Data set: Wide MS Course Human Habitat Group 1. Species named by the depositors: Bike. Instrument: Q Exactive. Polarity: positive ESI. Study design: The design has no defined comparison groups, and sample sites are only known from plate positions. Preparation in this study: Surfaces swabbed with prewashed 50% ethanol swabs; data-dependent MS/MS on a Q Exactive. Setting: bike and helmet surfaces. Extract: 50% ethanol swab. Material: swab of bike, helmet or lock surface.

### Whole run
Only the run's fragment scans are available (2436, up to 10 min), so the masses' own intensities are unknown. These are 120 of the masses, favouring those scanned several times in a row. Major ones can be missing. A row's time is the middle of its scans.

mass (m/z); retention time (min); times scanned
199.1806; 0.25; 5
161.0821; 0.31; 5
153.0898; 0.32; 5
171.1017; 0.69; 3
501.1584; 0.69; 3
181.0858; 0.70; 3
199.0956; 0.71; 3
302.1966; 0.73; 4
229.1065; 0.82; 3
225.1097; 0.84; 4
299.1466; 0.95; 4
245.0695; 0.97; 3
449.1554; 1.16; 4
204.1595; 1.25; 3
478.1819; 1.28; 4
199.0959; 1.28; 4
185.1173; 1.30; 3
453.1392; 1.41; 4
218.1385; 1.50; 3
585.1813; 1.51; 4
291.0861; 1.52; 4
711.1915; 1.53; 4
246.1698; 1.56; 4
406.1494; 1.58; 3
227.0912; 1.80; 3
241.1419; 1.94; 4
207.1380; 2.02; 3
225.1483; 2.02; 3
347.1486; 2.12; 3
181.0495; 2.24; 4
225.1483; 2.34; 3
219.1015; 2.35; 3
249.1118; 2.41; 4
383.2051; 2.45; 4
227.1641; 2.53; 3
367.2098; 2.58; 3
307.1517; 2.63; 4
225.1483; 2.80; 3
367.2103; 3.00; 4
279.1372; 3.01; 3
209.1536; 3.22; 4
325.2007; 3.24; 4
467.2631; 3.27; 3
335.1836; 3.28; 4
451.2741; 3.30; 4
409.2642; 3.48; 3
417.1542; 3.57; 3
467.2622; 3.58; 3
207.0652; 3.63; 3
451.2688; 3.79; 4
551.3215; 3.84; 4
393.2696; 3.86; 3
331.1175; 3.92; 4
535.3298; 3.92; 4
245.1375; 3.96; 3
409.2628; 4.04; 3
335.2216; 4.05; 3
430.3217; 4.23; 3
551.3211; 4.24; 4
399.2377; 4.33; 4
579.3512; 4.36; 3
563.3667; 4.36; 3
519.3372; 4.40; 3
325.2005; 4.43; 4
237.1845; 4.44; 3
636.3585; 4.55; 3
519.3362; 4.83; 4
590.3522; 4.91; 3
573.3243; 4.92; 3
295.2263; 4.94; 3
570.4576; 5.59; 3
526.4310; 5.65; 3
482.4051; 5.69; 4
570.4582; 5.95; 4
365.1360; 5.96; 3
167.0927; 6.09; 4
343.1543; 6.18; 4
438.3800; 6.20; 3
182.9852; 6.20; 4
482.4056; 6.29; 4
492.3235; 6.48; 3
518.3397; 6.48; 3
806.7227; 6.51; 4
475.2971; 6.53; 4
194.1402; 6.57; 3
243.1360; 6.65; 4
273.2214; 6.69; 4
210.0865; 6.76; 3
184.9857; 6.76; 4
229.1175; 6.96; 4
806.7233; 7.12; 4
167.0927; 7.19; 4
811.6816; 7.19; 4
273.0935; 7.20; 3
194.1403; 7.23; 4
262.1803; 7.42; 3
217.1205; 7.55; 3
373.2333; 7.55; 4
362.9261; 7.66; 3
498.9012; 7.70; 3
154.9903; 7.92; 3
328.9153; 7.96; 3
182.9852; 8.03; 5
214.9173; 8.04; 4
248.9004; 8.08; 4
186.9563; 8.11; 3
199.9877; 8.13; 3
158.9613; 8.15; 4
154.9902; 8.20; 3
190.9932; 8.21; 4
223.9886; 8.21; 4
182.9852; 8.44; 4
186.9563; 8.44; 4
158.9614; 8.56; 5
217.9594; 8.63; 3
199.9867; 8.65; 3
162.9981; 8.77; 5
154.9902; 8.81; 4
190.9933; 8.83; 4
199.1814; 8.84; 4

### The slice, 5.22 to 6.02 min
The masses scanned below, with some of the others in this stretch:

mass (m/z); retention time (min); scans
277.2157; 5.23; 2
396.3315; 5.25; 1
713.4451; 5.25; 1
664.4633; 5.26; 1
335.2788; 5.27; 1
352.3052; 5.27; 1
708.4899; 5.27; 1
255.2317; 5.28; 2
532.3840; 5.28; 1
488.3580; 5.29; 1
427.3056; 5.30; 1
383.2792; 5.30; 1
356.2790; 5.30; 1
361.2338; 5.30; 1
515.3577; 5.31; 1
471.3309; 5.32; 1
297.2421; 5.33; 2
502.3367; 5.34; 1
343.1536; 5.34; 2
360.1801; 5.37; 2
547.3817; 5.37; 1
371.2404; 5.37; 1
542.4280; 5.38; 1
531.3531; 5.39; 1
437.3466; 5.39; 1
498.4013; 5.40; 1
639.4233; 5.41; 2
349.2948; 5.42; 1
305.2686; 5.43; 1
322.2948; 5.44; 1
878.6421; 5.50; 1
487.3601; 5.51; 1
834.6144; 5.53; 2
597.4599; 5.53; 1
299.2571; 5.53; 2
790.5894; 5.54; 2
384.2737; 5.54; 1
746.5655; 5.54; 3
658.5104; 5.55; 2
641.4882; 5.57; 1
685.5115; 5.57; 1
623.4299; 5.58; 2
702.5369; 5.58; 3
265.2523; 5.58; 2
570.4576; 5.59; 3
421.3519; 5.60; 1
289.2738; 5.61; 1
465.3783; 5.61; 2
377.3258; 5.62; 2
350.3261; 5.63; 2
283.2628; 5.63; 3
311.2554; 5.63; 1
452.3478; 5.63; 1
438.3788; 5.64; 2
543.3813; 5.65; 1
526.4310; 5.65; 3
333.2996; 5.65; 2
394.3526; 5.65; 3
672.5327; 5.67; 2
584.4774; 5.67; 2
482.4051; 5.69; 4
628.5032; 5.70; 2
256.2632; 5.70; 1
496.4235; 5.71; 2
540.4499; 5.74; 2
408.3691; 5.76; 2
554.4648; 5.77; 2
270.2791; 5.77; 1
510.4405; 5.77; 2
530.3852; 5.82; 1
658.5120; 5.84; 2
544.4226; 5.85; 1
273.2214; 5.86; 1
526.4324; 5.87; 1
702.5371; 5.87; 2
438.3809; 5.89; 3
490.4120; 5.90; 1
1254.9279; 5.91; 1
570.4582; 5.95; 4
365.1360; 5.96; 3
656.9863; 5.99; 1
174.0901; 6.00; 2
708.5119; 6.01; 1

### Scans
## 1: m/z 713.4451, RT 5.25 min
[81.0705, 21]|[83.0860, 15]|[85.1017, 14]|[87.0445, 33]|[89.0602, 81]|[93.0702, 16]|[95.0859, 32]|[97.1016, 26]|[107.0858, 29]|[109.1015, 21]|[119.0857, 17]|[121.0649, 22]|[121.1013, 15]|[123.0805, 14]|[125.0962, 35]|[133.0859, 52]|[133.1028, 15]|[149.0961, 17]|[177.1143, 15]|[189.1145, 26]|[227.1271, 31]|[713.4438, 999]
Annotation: [M+Na]+ of C36H66O12; best candidate, uncertain: Octoxynol-11, CC(C)(C)CC(C)(C)c1ccc(OCCOCCOCCOCCOCCOCCOCCOCCOCCOCCOCCO)cc1. Another ion of the same compound would help confirm this.
Peaks:
81.0705 = C6H9+
83.0860 = C6H11+
85.1017 = C6H13+
87.0445 = C4H7O2+
89.0602 = C4H9O2+
93.0702 = C7H9+
95.0859 = C7H11+
97.1016 = C7H13+
107.0858 = C8H11+
109.1015 = C8H13+
119.0857 = C9H11+
121.0649 = C8H9O+
227.1271 = C12H19O4+
713.4438 = precursor

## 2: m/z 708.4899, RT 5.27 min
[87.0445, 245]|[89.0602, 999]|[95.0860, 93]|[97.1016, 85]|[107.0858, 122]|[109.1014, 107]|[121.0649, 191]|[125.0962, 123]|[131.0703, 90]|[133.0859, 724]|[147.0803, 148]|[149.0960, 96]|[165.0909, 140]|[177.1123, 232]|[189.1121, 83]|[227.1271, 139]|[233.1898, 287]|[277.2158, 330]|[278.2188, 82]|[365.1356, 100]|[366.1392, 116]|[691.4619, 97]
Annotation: Elutes with scan 1, and together they fit one molecule, C36H66O12, as [M+Na]+ there and [M+NH4]+ here. [M+NH4]+ of C36H66O12; best candidate, uncertain: Octoxynol-11, CC(C)(C)CC(C)(C)c1ccc(OCCOCCOCCOCCOCCOCCOCCOCCOCCOCCOCCO)cc1.
Ranked candidates for C36H66O12 [M+NH4]+:
Octoxynol-11, CC(C)(C)CC(C)(C)c1ccc(OCCOCCOCCOCCOCCOCCOCCOCCOCCOCCOCCO)cc1, p=55%
CCCCCCCCc1ccc(OCCOCCOCCOCCOCCOCCOCCOCCOCCOCCOCCO)cc1, p=8%
none of these, p=37%
Peaks:
87.0445 = C4H7O2+
89.0602 = C4H9O2+
95.0860 = C7H11+
97.1016 = C7H13+
107.0858 = C8H11+
109.1014 = C8H13+
121.0649 = C8H9O+
131.0703 = C6H11O3+
147.0803 = C10H11O+
165.0909 = C10H13O2+
177.1123 = C8H17O4+
189.1121 = C9H17O4+
227.1271 = C12H19O4+
233.1898 = C16H25O+
277.2158 = C18H29O2+
366.1392 = C14H24NO10+
691.4619 = C36H67O12+ loss of NH3

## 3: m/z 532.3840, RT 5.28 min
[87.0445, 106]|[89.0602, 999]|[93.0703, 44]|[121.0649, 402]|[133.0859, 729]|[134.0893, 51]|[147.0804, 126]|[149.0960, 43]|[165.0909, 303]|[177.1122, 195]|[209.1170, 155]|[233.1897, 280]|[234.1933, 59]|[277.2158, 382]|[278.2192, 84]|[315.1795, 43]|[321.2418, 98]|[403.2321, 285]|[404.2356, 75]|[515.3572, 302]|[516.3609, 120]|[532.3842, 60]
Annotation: Likely CC(C)(C)CC(C)(C)c1ccc(OCCOCCOCCOCCOCCOCCOCCO)cc1 (C28H50O8, [M+NH4]+). Class: Benzene and substituted derivatives.
Ranked candidates for C28H50O8 [M+NH4]+:
CC(C)(C)CC(C)(C)c1ccc(OCCOCCOCCOCCOCCOCCOCCO)cc1, p=77%
none of these, p=23%
Peaks:
87.0445 = C4H7O2+
93.0703 = C7H9+
121.0649 = C8H9O+
147.0804 = C10H11O+
165.0909 = C10H13O2+
209.1170 = C12H17O3+
233.1897 = C16H25O+ (piece *CCOc1ccc(C(C)(C)CC(C)(C)C)cc1)
277.2158 = C18H29O2+ (piece *CCOCCOc1ccc(C(C)(C)CC(C)(C)C)cc1)
315.1795 = C16H27O6+
403.2321 = C20H35O8+ (piece *c1ccc(OCCOCCOCCOCCOCCOCCOCCO)cc1)
515.3572 = C28H51O8+ loss of NH3
532.3842 = precursor

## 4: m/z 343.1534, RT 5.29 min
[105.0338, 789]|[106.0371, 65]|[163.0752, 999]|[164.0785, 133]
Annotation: [M+H]+ of C20H22O5; best candidate, uncertain: Di(propylene glycol) dibenzoate, CC(COCC(C)OC(=O)c1ccccc1)OC(=O)c1ccccc1. Class: Benzene and substituted derivatives.
Ranked candidates for C20H22O5 [M+H]+:
Di(propylene glycol) dibenzoate, CC(COCC(C)OC(=O)c1ccccc1)OC(=O)c1ccccc1, p=61%
2-(2-benzoyloxypropoxy)propyl benzoate, CC(COC(=O)c1ccccc1)OCC(C)OC(=O)c1ccccc1, p=11%
3-(3-benzoyloxypropoxy)propyl benzoate, O=C(OCCCOCCCOC(=O)c1ccccc1)c1ccccc1, p=10%
2-(1-benzoyloxypropan-2-yloxy)propyl benzoate, CC(COC(=O)c1ccccc1)OC(C)COC(=O)c1ccccc1, p=9%
none of these, p=9%
Peaks:
105.0338 = C7H5O+
163.0752 = C10H11O2+

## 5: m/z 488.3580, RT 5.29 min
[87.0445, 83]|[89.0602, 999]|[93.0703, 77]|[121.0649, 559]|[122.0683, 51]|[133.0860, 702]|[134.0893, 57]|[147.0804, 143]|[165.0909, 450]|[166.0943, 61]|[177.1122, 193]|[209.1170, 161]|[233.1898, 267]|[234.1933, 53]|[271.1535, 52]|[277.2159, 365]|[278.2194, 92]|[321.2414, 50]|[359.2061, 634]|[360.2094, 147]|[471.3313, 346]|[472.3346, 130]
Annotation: Likely CC(C)(C)CC(C)(C)c1ccc(OCCOCCOCCOCCOCCOCCO)cc1 (C26H46O7, [M+NH4]+). Class: Benzene and substituted derivatives.
Ranked candidates for C26H46O7 [M+NH4]+:
CC(C)(C)CC(C)(C)c1ccc(OCCOCCOCCOCCOCCOCCO)cc1, p=77%
none of these, p=23%
Peaks:
87.0445 = C4H7O2+
93.0703 = C7H9+
121.0649 = C8H9O+
147.0804 = C10H11O+
165.0909 = C10H13O2+
209.1170 = C12H17O3+
233.1898 = C16H25O+ (piece *CCOc1ccc(C(C)(C)CC(C)(C)C)cc1)
271.1535 = C14H23O5+
359.2061 = C18H31O7+ (piece *c1ccc(OCCOCCOCCOCCOCCOCCO)cc1)
471.3313 = C26H47O7+ loss of NH3

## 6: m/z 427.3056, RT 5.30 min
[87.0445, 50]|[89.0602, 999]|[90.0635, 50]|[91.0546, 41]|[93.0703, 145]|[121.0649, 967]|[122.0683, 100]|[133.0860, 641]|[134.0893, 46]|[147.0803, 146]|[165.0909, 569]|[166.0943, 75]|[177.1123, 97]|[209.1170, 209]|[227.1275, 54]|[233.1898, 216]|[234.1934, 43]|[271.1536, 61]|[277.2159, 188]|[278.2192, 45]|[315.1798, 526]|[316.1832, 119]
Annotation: Likely CC(C)(C)CC(C)(C)c1ccc(OCCOCCOCCOCCOCCO)cc1 (C24H42O6, [M+H]+). Class: Benzene and substituted derivatives.
Ranked candidates for C24H42O6 [M+H]+:
CC(C)(C)CC(C)(C)c1ccc(OCCOCCOCCOCCOCCO)cc1, p=71%
none of these, p=29%
Peaks:
87.0445 = C4H7O2+
91.0546 = C7H7+
93.0703 = C7H9+
121.0649 = C8H9O+
147.0803 = C10H11O+
165.0909 = C10H13O2+
209.1170 = C12H17O3+
227.1275 = C12H19O4+
233.1898 = C16H25O+ (piece *CCOc1ccc(C(C)(C)CC(C)(C)C)cc1)
271.1536 = C14H23O5+
277.2159 = C18H29O2+ (piece *CCOCCOc1ccc(C(C)(C)CC(C)(C)C)cc1)
315.1798 = C16H27O6+ (piece *c1ccc(OCCOCCOCCOCCOCCO)cc1)

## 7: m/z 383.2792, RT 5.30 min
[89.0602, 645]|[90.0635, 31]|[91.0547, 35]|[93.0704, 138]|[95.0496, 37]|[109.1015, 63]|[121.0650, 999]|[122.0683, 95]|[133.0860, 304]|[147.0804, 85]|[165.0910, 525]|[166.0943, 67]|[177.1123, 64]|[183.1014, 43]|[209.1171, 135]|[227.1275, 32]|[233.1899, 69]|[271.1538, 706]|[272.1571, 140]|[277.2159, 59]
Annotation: Likely Triton X-45(n=4), CC(C)(C)CC(C)(C)c1ccc(OCCOCCOCCOCCO)cc1 (C22H38O5, [M+H]+). Class: Benzene and substituted derivatives.
Ranked candidates for C22H38O5 [M+H]+:
Triton X-45(n=4), CC(C)(C)CC(C)(C)c1ccc(OCCOCCOCCOCCO)cc1, p=75%
none of these, p=25%
Peaks:
93.0704 = C7H9+
109.1015 = C8H13+
121.0650 = C8H9O+
147.0804 = C10H11O+
165.0910 = C10H13O2+
183.1014 = C10H15O3+
209.1171 = C12H17O3+
233.1899 = C16H25O+ (piece *CCOc1ccc(C(C)(C)CC(C)(C)C)cc1)
271.1538 = C14H23O5+ (piece *c1ccc(OCCOCCOCCOCCO)cc1)
277.2159 = C18H29O2+ (piece *CCOCCOc1ccc(C(C)(C)CC(C)(C)C)cc1)

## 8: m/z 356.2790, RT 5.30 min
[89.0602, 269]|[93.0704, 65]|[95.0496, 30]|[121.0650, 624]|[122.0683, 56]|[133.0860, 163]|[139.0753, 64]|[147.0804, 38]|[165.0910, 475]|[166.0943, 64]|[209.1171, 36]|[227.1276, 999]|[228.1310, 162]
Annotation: [M+NH4]+ of C20H34O4; best candidate, uncertain: CC(C)(C)CC(C)(C)c1ccc(OCCOCCOCCO)cc1.
Ranked candidates for C20H34O4 [M+NH4]+:
CC(C)(C)CC(C)(C)c1ccc(OCCOCCOCCO)cc1, p=63%
CCCCCC(C)(C)c1ccc(OCCOCCOCCO)cc1, p=6%
none of these, p=31%
Peaks:
93.0704 = C7H9+
121.0650 = C8H9O+
139.0753 = C8H11O2+
165.0910 = C10H13O2+
227.1276 = C12H19O4+

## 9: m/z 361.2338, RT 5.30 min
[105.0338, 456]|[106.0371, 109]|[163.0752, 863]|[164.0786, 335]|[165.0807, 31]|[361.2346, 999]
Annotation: Appears at about the same time as scan 8, and together they fit one molecule, C20H34O4, as [M+NH4]+ there and [M+Na]+ here. So this ion is probably C20H34NaO4+.
Peaks:
105.0338 = C7H5O+
163.0752 = C10H11O2+
361.2346 = precursor

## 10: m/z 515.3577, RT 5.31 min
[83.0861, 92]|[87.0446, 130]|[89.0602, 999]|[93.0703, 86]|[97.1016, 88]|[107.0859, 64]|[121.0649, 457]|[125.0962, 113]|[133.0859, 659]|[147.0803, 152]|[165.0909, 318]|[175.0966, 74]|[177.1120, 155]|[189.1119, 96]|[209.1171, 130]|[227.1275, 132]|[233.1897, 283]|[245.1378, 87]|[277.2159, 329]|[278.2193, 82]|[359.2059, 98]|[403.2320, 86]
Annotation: Appears at about the same time as scan 3, and the two masses fit one molecule, C28H50O8, as [M+NH4]+ there and [M+H]+ here. [M+H]+ of C28H50O8; best candidate, uncertain: CC(C)(C)CC(C)(C)c1ccc(OCCOCCOCCOCCOCCOCCOCCO)cc1.
Ranked candidates for C28H50O8 [M+H]+:
CC(C)(C)CC(C)(C)c1ccc(OCCOCCOCCOCCOCCOCCOCCO)cc1, p=69%
none of these, p=31%
Peaks:
83.0861 = C6H11+
87.0446 = C4H7O2+
93.0703 = C7H9+
97.1016 = C7H13+
107.0859 = C8H11+
121.0649 = C8H9O+
147.0803 = C10H11O+
165.0909 = C10H13O2+
175.0966 = C8H15O4+
189.1119 = C9H17O4+
209.1171 = C12H17O3+
227.1275 = C12H19O4+
233.1897 = C16H25O+
245.1378 = C12H21O5+
277.2159 = C18H29O2+
359.2059 = C18H31O7+
403.2320 = C20H35O8+

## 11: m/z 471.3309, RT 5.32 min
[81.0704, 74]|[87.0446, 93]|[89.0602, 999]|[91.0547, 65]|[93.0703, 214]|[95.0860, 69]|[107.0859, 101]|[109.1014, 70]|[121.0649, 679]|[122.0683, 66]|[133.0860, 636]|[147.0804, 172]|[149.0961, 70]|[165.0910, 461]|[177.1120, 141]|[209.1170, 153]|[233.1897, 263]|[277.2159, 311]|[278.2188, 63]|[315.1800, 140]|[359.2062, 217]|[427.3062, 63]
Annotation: Appears at about the same time as scan 5, and the two masses fit one molecule, C26H46O7, as [M+NH4]+ there and [M+H]+ here. Likely CC(C)(C)CC(C)(C)c1ccc(OCCOCCOCCOCCOCCOCCO)cc1 (C26H46O7, [M+H]+). Class: Benzene and substituted derivatives.
Ranked candidates for C26H46O7 [M+H]+:
CC(C)(C)CC(C)(C)c1ccc(OCCOCCOCCOCCOCCOCCO)cc1, p=70%
none of these, p=30%
Peaks:
81.0704 = C6H9+
87.0446 = C4H7O2+
91.0547 = C7H7+
93.0703 = C7H9+
95.0860 = C7H11+
107.0859 = C8H11+
109.1014 = C8H13+
121.0649 = C8H9O+
147.0804 = C10H11O+
165.0910 = C10H13O2+
209.1170 = C12H17O3+
233.1897 = C16H25O+ (piece *CCOc1ccc(C(C)(C)CC(C)(C)C)cc1)
277.2159 = C18H29O2+ (piece *CCOCCOc1ccc(C(C)(C)CC(C)(C)C)cc1)
315.1800 = C16H27O6+
359.2062 = C18H31O7+ (piece *c1ccc(OCCOCCOCCOCCOCCOCCO)cc1)
427.3062 = C24H43O6+ loss of C2H4O

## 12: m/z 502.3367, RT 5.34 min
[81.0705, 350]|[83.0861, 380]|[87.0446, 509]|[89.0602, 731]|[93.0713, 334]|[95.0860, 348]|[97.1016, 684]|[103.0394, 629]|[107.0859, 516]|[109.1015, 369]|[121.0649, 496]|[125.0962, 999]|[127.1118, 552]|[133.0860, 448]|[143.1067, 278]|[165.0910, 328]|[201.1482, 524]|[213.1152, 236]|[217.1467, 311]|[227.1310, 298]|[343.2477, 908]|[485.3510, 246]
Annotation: Ranked ion formulas (unconfirmed): C26H48NO8+, score 0.82. Assuming C26H48NO8+: fragments: 343.2477 C19H35O5+, 201.1482 C11H21O3+, 165.0910 C10H13O2+, 143.1067 C8H15O2+, 127.1118 C8H15O+, 121.0649 C8H9O+, 109.1015 C8H13+, 107.0859 C8H11+, 103.0394 C4H7O3+, 97.1016 C7H13+, 95.0860 C7H11+, 89.0602 C4H9O2+, 87.0446 C4H7O2+, 83.0861 C6H11+, 81.0705 C6H9+.

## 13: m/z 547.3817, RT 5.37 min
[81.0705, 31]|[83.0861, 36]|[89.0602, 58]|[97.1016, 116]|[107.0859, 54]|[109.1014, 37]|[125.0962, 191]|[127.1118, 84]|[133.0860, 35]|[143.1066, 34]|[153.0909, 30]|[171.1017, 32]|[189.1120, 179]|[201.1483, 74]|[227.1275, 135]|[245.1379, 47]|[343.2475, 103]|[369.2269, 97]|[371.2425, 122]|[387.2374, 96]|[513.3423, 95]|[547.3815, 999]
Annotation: Likely formula C27H56O9 ([M+Na]+, ion C27H56NaO9+). Class: Organooxygen compounds. Another ion of the same compound would help confirm this.
Peaks:
81.0705 = C6H9+
83.0861 = C6H11+
89.0602 = C4H9O2+
97.1016 = C7H13+
107.0859 = C8H11+
109.1014 = C8H13+
127.1118 = C8H15O+
143.1066 = C8H15O2+
153.0909 = C9H13O2+
171.1017 = C9H15O3+
189.1120 = C9H17O4+
201.1483 = C11H21O3+
227.1275 = C12H19O4+
245.1379 = C12H21O5+
547.3815 = precursor

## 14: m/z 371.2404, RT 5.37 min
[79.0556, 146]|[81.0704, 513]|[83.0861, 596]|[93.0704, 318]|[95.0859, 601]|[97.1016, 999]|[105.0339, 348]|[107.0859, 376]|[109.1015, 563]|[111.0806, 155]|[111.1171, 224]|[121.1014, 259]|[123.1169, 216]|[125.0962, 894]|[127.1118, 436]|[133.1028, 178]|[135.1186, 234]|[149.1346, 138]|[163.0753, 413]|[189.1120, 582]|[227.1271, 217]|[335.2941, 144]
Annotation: Ranked ion formulas (unconfirmed): C18H36NaO6+, score 0.09. Fragments with one fitting formula: 127.1118 C8H15O+, 123.1169 C9H15+, 111.1171 C8H15+, 111.0806 C7H11O+, 109.1015 C8H13+, 107.0859 C8H11+, 97.1016 C7H13+, 95.0859 C7H11+, 93.0704 C7H9+, 83.0861 C6H11+, 81.0704 C6H9+.

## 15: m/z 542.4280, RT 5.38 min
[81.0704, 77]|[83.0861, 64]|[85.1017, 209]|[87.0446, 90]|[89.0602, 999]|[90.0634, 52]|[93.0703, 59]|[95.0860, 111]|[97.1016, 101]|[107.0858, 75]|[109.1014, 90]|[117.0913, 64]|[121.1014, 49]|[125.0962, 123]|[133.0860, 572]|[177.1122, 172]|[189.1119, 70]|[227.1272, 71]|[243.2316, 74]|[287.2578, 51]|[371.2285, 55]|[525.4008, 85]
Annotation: Comes out with scan 13, and together they fit one molecule, C27H56O9, as [M+Na]+ there and [M+NH4]+ here. Tentatively CCCCCCCCCCCOCCOCCOCCOCCOCCOCCOCCOCCO or a related isomer (C27H56O9, [M+NH4]+). Class: Organooxygen compounds.
Peaks:
81.0704 = C6H9+
83.0861 = C6H11+
85.1017 = C6H13+
87.0446 = C4H7O2+
89.0602 = C4H9O2+
93.0703 = C7H9+
95.0860 = C7H11+
97.1016 = C7H13+
107.0858 = C8H11+
109.1014 = C8H13+
117.0913 = C6H13O2+
177.1122 = C8H17O4+
189.1119 = C9H17O4+
227.1272 = C12H19O4+
243.2316 = C15H31O2+
287.2578 = C17H35O3+
371.2285 = C16H35O9+
525.4008 = C27H57O9+ loss of NH3

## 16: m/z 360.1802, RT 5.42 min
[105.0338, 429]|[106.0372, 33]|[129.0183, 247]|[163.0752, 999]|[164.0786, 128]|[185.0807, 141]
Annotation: Elutes with scan 4, and the two masses fit one molecule, C20H22O5, as [M+H]+ there and [M+NH4]+ here. So this ion is probably C20H26NO5+.
Peaks:
105.0338 = C7H5O+
129.0183 = C5H5O4+
163.0752 = C10H11O2+
185.0807 = C9H13O4+

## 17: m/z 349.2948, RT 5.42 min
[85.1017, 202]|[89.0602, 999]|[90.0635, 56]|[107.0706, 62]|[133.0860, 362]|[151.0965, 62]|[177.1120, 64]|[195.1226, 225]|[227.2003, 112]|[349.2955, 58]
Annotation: Likely formula C19H40O5 ([M+H]+, ion C19H41O5+). Class: Organooxygen compounds.
Ranked candidates for C19H40O5 [M+H]+:
2-[2-[2-(2-undecoxyethoxy)ethoxy]ethoxy]ethanol, CCCCCCCCCCCOCCOCCOCCOCCO, p=43%
2-[2-[2-[2-(3-methyldecoxy)ethoxy]ethoxy]ethoxy]ethanol, CCCCCCCC(C)CCOCCOCCOCCOCCO, p=6%
2-[2-[2-[2-(2-methyldecoxy)ethoxy]ethoxy]ethoxy]ethanol, CCCCCCCCC(C)COCCOCCOCCOCCO, p=5%
2-[2-[2-[2-(9-methyldecoxy)ethoxy]ethoxy]ethoxy]ethanol, CC(C)CCCCCCCCOCCOCCOCCOCCO, p=4%
2-[2-[2-[2-(4-methyldecoxy)ethoxy]ethoxy]ethoxy]ethanol, CCCCCCC(C)CCCOCCOCCOCCOCCO, p=3%
none of these, p=39%
Peaks:
85.1017 = C6H13+
107.0706 = C4H11O3+
151.0965 = C6H15O4+
195.1226 = C8H19O5+
349.2955 = precursor

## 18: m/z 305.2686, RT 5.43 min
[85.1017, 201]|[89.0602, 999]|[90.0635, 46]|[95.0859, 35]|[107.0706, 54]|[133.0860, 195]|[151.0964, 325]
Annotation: [M+H]+ of C17H36O4; probably 2-[2-(2-undecoxyethoxy)ethoxy]ethanol, CCCCCCCCCCCOCCOCCOCCO or a near isomer. Class: Organooxygen compounds.
Peaks:
85.1017 = C6H13+
107.0706 = C4H11O3+
151.0964 = C6H15O4+

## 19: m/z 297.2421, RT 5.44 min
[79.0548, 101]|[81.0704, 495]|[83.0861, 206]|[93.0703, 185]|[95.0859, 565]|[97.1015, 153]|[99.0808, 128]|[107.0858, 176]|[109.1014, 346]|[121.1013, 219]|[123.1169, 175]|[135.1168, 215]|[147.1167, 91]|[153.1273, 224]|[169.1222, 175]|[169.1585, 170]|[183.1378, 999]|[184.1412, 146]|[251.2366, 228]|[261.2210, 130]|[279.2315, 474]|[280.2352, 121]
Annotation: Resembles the [M+H-H2O]+ spectrum of FA 14:1 (m/z 209.1900); the precursor differs by +C4H8O2. That gives C18H33O3+. The scaffold is a hypothesis.
Peaks:
79.0548 = C6H7+
81.0704 = C6H9+
83.0861 = C6H11+
93.0703 = C7H9+
95.0859 = C7H11+
97.1015 = C7H13+
99.0808 = C6H11O+
107.0858 = C8H11+
109.1014 = C8H13+
123.1169 = C9H15+
135.1168 = C10H15+
153.1273 = C10H17O+
169.1222 = C10H17O2+
183.1378 = C11H19O2+
279.2315 = C18H31O2+ loss of H2O

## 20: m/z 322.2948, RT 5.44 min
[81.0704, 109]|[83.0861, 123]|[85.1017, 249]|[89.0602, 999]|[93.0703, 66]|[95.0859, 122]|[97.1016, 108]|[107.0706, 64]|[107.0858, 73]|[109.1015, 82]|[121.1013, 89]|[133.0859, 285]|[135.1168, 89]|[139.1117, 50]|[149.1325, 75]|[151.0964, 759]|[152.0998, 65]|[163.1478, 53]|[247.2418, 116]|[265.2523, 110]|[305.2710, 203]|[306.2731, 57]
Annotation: Comes out with scan 18, and the two masses fit one molecule, C17H36O4, as [M+H]+ there and [M+NH4]+ here. Tentatively 2-[2-(2-undecoxyethoxy)ethoxy]ethanol, CCCCCCCCCCCOCCOCCOCCO or a related isomer (C17H36O4, [M+NH4]+). Class: Organooxygen compounds.
Peaks:
81.0704 = C6H9+
83.0861 = C6H11+
85.1017 = C6H13+
93.0703 = C7H9+
95.0859 = C7H11+
97.1016 = C7H13+
107.0706 = C4H11O3+
107.0858 = C8H11+
109.1015 = C8H13+
135.1168 = C10H15+
139.1117 = C9H15O+
149.1325 = C11H17+
151.0964 = C6H15O4+
163.1478 = C12H19+

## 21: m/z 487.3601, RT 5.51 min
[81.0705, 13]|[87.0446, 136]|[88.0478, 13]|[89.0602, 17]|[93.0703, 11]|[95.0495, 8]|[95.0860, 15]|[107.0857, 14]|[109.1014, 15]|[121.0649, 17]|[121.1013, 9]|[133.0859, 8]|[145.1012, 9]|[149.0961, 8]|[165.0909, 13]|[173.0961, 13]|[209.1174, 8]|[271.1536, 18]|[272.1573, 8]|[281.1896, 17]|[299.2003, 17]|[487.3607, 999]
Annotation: Likely formula C25H52O7 ([M+Na]+, ion C25H52NaO7+). Class: Organooxygen compounds. Another ion of the same compound would help confirm this.
Peaks:
81.0705 = C6H9+
87.0446 = C4H7O2+
93.0703 = C7H9+
95.0495 = C6H7O+
95.0860 = C7H11+
107.0857 = C8H11+
109.1014 = C8H13+
121.0649 = C8H9O+
145.1012 = C11H13+
165.0909 = C10H13O2+
173.0961 = C12H13O+
209.1174 = C12H17O3+
487.3607 = precursor

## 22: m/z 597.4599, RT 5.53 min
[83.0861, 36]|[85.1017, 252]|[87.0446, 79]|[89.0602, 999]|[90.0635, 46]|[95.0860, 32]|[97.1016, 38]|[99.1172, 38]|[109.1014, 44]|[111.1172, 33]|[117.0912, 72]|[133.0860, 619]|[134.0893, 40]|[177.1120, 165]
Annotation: Ion formula C31H65O10+; adduct and structure open. Class: Organooxygen compounds.
Peaks:
85.1017 = C6H13+
87.0446 = C4H7O2+
89.0602 = C4H9O2+
109.1014 = C8H13+
117.0912 = C6H13O2+
177.1120 = C8H17O4+

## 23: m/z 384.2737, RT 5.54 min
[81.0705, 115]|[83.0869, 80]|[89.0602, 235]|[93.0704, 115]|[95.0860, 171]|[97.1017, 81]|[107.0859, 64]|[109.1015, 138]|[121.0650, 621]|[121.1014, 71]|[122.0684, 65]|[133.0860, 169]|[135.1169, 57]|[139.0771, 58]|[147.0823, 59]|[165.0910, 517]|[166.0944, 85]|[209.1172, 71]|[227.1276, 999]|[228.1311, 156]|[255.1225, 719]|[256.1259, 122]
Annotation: Likely formula C21H34O5 ([M+NH4]+, ion C21H38NO5+).
Ranked candidates for C21H34O5 [M+NH4]+:
CC(C)(C)CC(C)(C)c1ccc(OCCOCCOCCOC=O)cc1 (in silico), p=13%
4-[2-[2-(2-octoxyethoxy)ethoxy]ethoxy]benzaldehyde, CCCCCCCCOCCOCCOCCOc1ccc(C=O)cc1, p=6%
none of these, p=81%
Peaks:
81.0705 = C6H9+
93.0704 = C7H9+
95.0860 = C7H11+
97.1017 = C7H13+
107.0859 = C8H11+
109.1015 = C8H13+
121.0650 = C8H9O+
135.1169 = C10H15+
165.0910 = C10H13O2+
209.1172 = C12H17O3+
227.1276 = C12H19O4+
255.1225 = C13H19O5+

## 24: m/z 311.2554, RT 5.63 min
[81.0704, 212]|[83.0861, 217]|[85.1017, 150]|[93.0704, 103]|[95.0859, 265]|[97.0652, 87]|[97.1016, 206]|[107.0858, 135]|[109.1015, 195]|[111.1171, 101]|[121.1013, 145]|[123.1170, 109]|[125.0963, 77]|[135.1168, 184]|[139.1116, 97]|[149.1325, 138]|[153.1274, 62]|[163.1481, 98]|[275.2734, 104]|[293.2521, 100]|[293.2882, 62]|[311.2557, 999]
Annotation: Likely formula C17H36O3 ([M+Na]+, ion C17H36NaO3+). Another ion of the same compound would help confirm this.
Peaks:
81.0704 = C6H9+
83.0861 = C6H11+
85.1017 = C6H13+
93.0704 = C7H9+
95.0859 = C7H11+
97.0652 = C6H9O+
97.1016 = C7H13+
107.0858 = C8H11+
109.1015 = C8H13+
111.1171 = C8H15+
123.1170 = C9H15+
135.1168 = C10H15+
139.1116 = C9H15O+
149.1325 = C11H17+
153.1274 = C10H17O+
163.1481 = C12H19+
311.2557 = precursor

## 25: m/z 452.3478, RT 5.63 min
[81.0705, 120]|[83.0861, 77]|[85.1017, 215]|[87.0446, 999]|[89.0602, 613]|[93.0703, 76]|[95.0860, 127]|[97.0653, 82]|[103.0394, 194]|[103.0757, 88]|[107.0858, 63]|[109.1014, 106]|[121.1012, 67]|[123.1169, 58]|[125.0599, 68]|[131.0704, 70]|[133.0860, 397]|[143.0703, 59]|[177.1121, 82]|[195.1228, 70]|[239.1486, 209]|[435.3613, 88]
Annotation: Fragments with one fitting formula: 143.0703 C7H11O3+, 131.0704 C6H11O3+, 125.0599 C7H9O2+, 123.1169 C9H15+, 109.1014 C8H13+, 107.0858 C8H11+, 103.0757 C5H11O2+, 103.0394 C4H7O3+, 97.0653 C6H9O+, 95.0860 C7H11+, 93.0703 C7H9+, 89.0602 C4H9O2+, 87.0446 C4H7O2+, 85.1017 C6H13+, 83.0861 C6H11+, 81.0705 C6H9+. Possible markers: 89.0602 (polyethylene glycol unit).

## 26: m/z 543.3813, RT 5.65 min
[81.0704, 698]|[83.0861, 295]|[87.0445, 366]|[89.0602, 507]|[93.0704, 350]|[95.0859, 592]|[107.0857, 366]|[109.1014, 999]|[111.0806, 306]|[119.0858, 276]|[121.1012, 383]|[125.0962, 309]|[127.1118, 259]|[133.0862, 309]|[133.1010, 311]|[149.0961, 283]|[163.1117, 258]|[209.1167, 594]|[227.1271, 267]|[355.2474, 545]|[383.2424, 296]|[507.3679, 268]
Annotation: Ranked ion formulas (unconfirmed): C30H56O6P+, score 0.26. Fragments with one fitting formula: 163.1117 C11H15O+, 127.1118 C8H15O+, 119.0858 C9H11+, 111.0806 C7H11O+, 109.1014 C8H13+, 107.0857 C8H11+, 95.0859 C7H11+, 93.0704 C7H9+, 89.0602 C4H9O2+, 87.0445 C4H7O2+, 83.0861 C6H11+, 81.0704 C6H9+. Possible markers: 89.0602 (polyethylene glycol unit).

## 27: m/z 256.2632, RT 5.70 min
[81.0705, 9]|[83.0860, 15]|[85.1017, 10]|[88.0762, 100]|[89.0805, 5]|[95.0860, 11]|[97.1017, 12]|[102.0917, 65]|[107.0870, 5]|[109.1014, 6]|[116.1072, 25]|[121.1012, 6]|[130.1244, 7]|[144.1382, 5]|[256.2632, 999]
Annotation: Tentative: Palmitamide (C16H33NO, [M+H]+), CCCCCCCCCCCCCCCC(N)=O, or a close isomer. The spectrum does not place double bonds or branches. Class: Lipids and lipid-like molecules > Fatty Acyls.
Peaks:
81.0705 = C6H9+
83.0860 = C6H11+
85.1017 = C6H13+
88.0762 = C4H10NO+
95.0860 = C7H11+
97.1017 = C7H13+
102.0917 = C5H12NO+
109.1014 = C8H13+
116.1072 = C6H14NO+
144.1382 = C8H18NO+
256.2632 = precursor

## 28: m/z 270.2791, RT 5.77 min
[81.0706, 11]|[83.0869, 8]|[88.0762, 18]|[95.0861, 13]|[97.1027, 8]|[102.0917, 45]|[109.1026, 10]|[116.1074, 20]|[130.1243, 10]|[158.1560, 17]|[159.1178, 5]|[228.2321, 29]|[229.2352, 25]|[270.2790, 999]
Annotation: Likely formula C17H35NO ([M+H]+, ion C17H36NO+). Class: Fatty Acyls.
Ranked candidates for C17H35NO [M+H]+:
N-propyltetradecanamide, CCCCCCCCCCCCCC(=O)NCCC, p=7%
N,N-dimethylpentadecanamide, CCCCCCCCCCCCCCC(=O)N(C)C, p=4%
none of these, p=89%
Peaks:
81.0706 = C6H9+
88.0762 = C4H10NO+
95.0861 = C7H11+
102.0917 = C5H12NO+
116.1074 = C6H14NO+
228.2321 = C14H30NO+ loss of C3H6
270.2790 = precursor

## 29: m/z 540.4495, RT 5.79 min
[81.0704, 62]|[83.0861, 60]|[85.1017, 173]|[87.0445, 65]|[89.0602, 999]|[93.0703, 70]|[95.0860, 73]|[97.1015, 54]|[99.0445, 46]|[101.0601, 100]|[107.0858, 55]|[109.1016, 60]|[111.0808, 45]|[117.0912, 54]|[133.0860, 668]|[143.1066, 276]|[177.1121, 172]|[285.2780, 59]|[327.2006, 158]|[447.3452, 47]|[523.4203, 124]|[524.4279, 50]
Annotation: Likely formula C28H58O8 ([M+NH4]+, ion C28H62NO8+). Class: Organooxygen compounds.
Ranked candidates for C28H58O8 [M+NH4]+:
CCCCCCCCCCCCCCOCCOCCOCCOCCOCCOCCOCCO, p=52%
none of these, p=48%
Peaks:
81.0704 = C6H9+
83.0861 = C6H11+
85.1017 = C6H13+
87.0445 = C4H7O2+
93.0703 = C7H9+
95.0860 = C7H11+
97.1015 = C7H13+
99.0445 = C5H7O2+
101.0601 = C5H9O2+
107.0858 = C8H11+
109.1016 = C8H13+
111.0808 = C7H11O+
117.0912 = C6H13O2+
143.1066 = C8H15O2+
285.2780 = C18H37O2+
327.2006 = C14H31O8+
523.4203 = C28H59O8+ loss of NH3

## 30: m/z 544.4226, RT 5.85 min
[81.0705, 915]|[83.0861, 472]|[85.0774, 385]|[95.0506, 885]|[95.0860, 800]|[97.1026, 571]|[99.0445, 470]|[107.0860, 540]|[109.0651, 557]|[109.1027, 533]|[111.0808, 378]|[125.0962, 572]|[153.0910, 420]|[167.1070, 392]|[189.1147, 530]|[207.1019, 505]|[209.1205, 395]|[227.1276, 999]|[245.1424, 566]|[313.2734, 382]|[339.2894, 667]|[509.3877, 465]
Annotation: Ion formula C30H58NO7+; adduct and structure open.
Peaks:
81.0705 = C6H9+
83.0861 = C6H11+
95.0860 = C7H11+
99.0445 = C5H7O2+
107.0860 = C8H11+
109.0651 = C7H9O+
111.0808 = C7H11O+
153.0910 = C9H13O2+
167.1070 = C10H15O2+
189.1147 = C12H15NO+•
207.1019 = C12H15O3+
209.1205 = C15H15N+•
227.1276 = C12H19O4+
313.2734 = C19H37O3+
339.2894 = C21H39O3+

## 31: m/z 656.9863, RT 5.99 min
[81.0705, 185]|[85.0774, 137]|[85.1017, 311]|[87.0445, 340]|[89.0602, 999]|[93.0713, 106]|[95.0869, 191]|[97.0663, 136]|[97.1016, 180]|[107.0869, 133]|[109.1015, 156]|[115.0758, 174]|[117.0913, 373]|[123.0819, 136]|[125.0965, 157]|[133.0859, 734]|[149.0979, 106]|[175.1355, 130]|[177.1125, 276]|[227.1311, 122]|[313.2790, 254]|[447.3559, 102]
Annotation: Fragments with one fitting formula: 117.0913 C6H13O2+, 115.0758 C6H11O2+, 109.1015 C8H13+, 97.1016 C7H13+, 89.0602 C4H9O2+, 87.0445 C4H7O2+, 85.1017 C6H13+, 81.0705 C6H9+. Possible markers: 89.0602 (polyethylene glycol unit).

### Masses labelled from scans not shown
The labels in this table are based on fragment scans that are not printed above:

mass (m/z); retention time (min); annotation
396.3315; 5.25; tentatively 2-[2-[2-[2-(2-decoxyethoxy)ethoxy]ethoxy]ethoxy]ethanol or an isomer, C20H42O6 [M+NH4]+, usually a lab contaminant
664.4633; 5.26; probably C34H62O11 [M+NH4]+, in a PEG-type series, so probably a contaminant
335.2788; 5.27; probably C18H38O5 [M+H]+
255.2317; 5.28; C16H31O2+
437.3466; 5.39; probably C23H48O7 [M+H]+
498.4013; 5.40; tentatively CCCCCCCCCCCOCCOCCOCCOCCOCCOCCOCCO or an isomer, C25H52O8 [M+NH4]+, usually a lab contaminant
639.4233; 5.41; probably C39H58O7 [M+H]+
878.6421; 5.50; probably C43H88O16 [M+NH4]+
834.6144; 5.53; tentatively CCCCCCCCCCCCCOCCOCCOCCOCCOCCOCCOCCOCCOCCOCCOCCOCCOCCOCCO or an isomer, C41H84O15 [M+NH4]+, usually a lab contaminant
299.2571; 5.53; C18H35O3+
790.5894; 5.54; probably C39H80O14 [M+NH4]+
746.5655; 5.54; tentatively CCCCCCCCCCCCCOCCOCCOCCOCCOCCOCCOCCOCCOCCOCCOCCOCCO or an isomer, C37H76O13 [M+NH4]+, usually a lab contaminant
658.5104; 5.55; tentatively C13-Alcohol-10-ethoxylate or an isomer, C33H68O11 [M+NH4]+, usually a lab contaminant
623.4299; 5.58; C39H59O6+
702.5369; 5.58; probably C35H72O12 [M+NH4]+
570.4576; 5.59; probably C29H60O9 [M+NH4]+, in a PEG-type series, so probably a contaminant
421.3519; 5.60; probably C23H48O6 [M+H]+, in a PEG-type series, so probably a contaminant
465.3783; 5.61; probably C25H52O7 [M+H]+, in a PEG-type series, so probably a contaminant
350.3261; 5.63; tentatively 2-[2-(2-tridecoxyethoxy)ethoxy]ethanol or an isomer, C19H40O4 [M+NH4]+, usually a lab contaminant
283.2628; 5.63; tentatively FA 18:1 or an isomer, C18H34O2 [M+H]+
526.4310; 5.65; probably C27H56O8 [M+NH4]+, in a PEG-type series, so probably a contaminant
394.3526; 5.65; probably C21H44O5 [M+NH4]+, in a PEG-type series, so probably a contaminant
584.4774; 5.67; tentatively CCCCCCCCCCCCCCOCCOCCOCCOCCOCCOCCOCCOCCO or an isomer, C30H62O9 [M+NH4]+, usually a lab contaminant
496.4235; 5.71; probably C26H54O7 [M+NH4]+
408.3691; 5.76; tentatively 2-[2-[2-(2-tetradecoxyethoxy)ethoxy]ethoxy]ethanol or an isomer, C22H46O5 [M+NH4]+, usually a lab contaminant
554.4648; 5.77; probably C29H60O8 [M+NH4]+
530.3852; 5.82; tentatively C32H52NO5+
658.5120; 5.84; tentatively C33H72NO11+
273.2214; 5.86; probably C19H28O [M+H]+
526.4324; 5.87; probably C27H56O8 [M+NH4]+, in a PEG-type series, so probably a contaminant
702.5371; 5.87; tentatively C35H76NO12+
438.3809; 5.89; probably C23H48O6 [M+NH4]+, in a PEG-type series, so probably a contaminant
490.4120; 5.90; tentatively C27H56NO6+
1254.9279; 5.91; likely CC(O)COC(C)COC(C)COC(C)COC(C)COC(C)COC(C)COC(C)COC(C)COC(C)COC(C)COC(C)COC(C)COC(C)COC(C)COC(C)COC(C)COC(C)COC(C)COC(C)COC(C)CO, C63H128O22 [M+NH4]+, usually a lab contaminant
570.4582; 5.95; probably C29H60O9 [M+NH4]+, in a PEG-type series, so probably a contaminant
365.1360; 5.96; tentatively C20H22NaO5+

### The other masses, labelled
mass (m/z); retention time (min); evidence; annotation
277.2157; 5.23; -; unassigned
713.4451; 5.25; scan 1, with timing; probably [M+Na]+ of the molecule that gives 708.4899 (tentatively Octoxynol-11), usually a lab contaminant
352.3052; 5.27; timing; probably [M+NH4]+ of the molecule that gives 335.2788 (C18H38O5)
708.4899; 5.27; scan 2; tentatively Octoxynol-11, C36H66O12 [M+NH4]+, usually a lab contaminant
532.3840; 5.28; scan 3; likely CC(C)(C)CC(C)(C)c1ccc(OCCOCCOCCOCCOCCOCCOCCO)cc1, C28H50O8 [M+NH4]+, usually a lab contaminant
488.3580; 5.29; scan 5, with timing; probably [M+NH4]+ of the molecule that gives 471.3309 (C26H46O7), usually a lab contaminant
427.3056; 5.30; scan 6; likely CC(C)(C)CC(C)(C)c1ccc(OCCOCCOCCOCCOCCO)cc1, C24H42O6 [M+H]+, usually a lab contaminant
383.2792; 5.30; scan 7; likely Triton X-45(n=4), C22H38O5 [M+H]+, usually a lab contaminant
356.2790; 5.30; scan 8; tentatively CC(C)(C)CC(C)(C)c1ccc(OCCOCCOCCO)cc1, C20H34O4 [M+NH4]+, usually a lab contaminant
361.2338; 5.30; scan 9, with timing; probably [M+Na]+ of the molecule that gives 356.2790 (tentatively CC(C)(C)CC(C)(C)c1ccc(OCCOCCOCCO)cc1), usually a lab contaminant
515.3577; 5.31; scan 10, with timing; probably [M+H]+ of the molecule that gives 532.3840 (C28H50O8), usually a lab contaminant
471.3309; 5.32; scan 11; likely CC(C)(C)CC(C)(C)c1ccc(OCCOCCOCCOCCOCCOCCO)cc1, C26H46O7 [M+H]+, usually a lab contaminant
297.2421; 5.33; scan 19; C18H33O3+
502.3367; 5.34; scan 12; unassigned
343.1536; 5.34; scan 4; tentatively Di(propylene glycol) dibenzoate, C20H22O5 [M+H]+, usually a lab contaminant
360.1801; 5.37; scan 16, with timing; probably [M+NH4]+ of the molecule that gives 343.1536 (tentatively Di(propylene glycol) dibenzoate), usually a lab contaminant
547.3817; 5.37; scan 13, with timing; probably [M+Na]+ of the molecule that gives 542.4280 (tentatively CCCCCCCCCCCOCCOCCOCCOCCOCCOCCOCCOCCO or an isomer), usually a lab contaminant
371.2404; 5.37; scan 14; unassigned
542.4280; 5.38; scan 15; tentatively CCCCCCCCCCCOCCOCCOCCOCCOCCOCCOCCOCCO or an isomer, C27H56O9 [M+NH4]+, usually a lab contaminant
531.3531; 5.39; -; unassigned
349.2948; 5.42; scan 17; probably C19H40O5 [M+H]+
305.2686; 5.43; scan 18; likely 2-[2-(2-undecoxyethoxy)ethoxy]ethanol or an isomer, C17H36O4 [M+H]+, usually a lab contaminant
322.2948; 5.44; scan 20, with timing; probably [M+NH4]+ of the molecule that gives 305.2686 (likely 2-[2-(2-undecoxyethoxy)ethoxy]ethanol or an isomer), usually a lab contaminant
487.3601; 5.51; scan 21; probably C25H52O7 [M+Na]+
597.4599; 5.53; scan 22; C31H65O10+
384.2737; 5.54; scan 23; probably C21H34O5 [M+NH4]+
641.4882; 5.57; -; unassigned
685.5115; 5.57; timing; probably [M+H]+ of the molecule that gives 702.5369 (C35H72O12)
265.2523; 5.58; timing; probably [M+H-H2O]+ of the molecule that gives 283.2628 (tentatively FA 18:1 or an isomer)
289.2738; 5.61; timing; probably [M+H]+ of the molecule that gives 311.2554 (C17H36O3)
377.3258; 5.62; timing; probably [M+H]+ of the molecule that gives 394.3526 (C21H44O5), in a PEG-type series, so probably a contaminant
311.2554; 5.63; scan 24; probably C17H36O3 [M+Na]+
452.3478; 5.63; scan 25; unassigned
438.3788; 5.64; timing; probably [M+NH4]+ of the molecule that gives 421.3519 (C23H48O6), in a PEG-type series, so probably a contaminant
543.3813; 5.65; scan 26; unassigned
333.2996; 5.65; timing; probably [M+H]+ of the molecule that gives 350.3261 (tentatively 2-[2-(2-tridecoxyethoxy)ethoxy]ethanol or an isomer), usually a lab contaminant
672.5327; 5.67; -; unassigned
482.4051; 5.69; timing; probably [M+NH4]+ of the molecule that gives 465.3783 (C25H52O7), in a PEG-type series, so probably a contaminant
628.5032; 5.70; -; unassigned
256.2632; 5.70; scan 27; tentatively Palmitamide or an isomer, C16H33NO [M+H]+, usually a lab contaminant
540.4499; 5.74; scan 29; probably C28H58O8 [M+NH4]+
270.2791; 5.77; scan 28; probably C17H35NO [M+H]+
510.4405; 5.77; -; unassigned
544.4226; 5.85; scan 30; C30H58NO7+
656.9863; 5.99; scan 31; unassigned
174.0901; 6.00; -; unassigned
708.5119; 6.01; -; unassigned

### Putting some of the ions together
- At 5.27 min, 2 masses probably come from one molecule, C18H38O5: 335.2788 [M+H]+ and 352.3052 [M+NH4]+.
- At 5.27 min, 2 masses probably come from one molecule, tentatively Octoxynol-11 (C36H66O12), usually a lab contaminant: 708.4899 [M+NH4]+ and 713.4451 [M+Na]+.
- At 5.28 min, 2 masses probably come from one molecule, likely CC(C)(C)CC(C)(C)c1ccc(OCCOCCOCCOCCOCCOCCOCCO)cc1 (C28H50O8), usually a lab contaminant: 532.3840 [M+NH4]+ and 515.3577 [M+H]+.
- At 5.30 min, 2 masses probably come from one molecule, tentatively CC(C)(C)CC(C)(C)c1ccc(OCCOCCOCCO)cc1 (C20H34O4), usually a lab contaminant: 356.2790 [M+NH4]+ and 361.2338 [M+Na]+.
- At 5.32 min, 2 masses probably come from one molecule, likely CC(C)(C)CC(C)(C)c1ccc(OCCOCCOCCOCCOCCOCCO)cc1 (C26H46O7), usually a lab contaminant: 471.3309 [M+H]+ and 488.3580 [M+NH4]+.
- At 5.34 min, 2 masses probably come from one molecule, tentatively Di(propylene glycol) dibenzoate (C20H22O5), usually a lab contaminant: 343.1536 [M+H]+ and 360.1801 [M+NH4]+.
- At 5.38 min, 2 masses probably come from one molecule, tentatively CCCCCCCCCCCOCCOCCOCCOCCOCCOCCOCCOCCO or an isomer (C27H56O9), usually a lab contaminant: 542.4280 [M+NH4]+ and 547.3817 [M+Na]+.
- At 5.43 min, 2 masses probably come from one molecule, likely 2-[2-(2-undecoxyethoxy)ethoxy]ethanol or an isomer (C17H36O4), usually a lab contaminant: 305.2686 [M+H]+ and 322.2948 [M+NH4]+.
- At 5.58 min, 2 masses probably come from one molecule, C35H72O12: 702.5369 [M+NH4]+ and 685.5115 [M+H]+.
- At 5.60 min, 2 masses probably come from one molecule, C23H48O6, in a PEG-type series, so probably a contaminant: 421.3519 [M+H]+ and 438.3788 [M+NH4]+.
- At 5.61 min, 2 masses probably come from one molecule, C25H52O7, in a PEG-type series, so probably a contaminant: 465.3783 [M+H]+ and 482.4051 [M+NH4]+.
- At 5.63 min, 2 masses probably come from one molecule, tentatively 2-[2-(2-tridecoxyethoxy)ethoxy]ethanol or an isomer (C19H40O4), usually a lab contaminant: 350.3261 [M+NH4]+ and 333.2996 [M+H]+.
- At 5.63 min, 2 masses probably come from one molecule, tentatively FA 18:1 or an isomer (C18H34O2): 283.2628 [M+H]+ and 265.2523 [M+H-H2O]+.
- At 5.63 min, 2 masses probably come from one molecule, C17H36O3: 311.2554 [M+Na]+ and 289.2738 [M+H]+.
- At 5.65 min, 2 masses probably come from one molecule, C21H44O5, in a PEG-type series, so probably a contaminant: 394.3526 [M+NH4]+ and 377.3258 [M+H]+.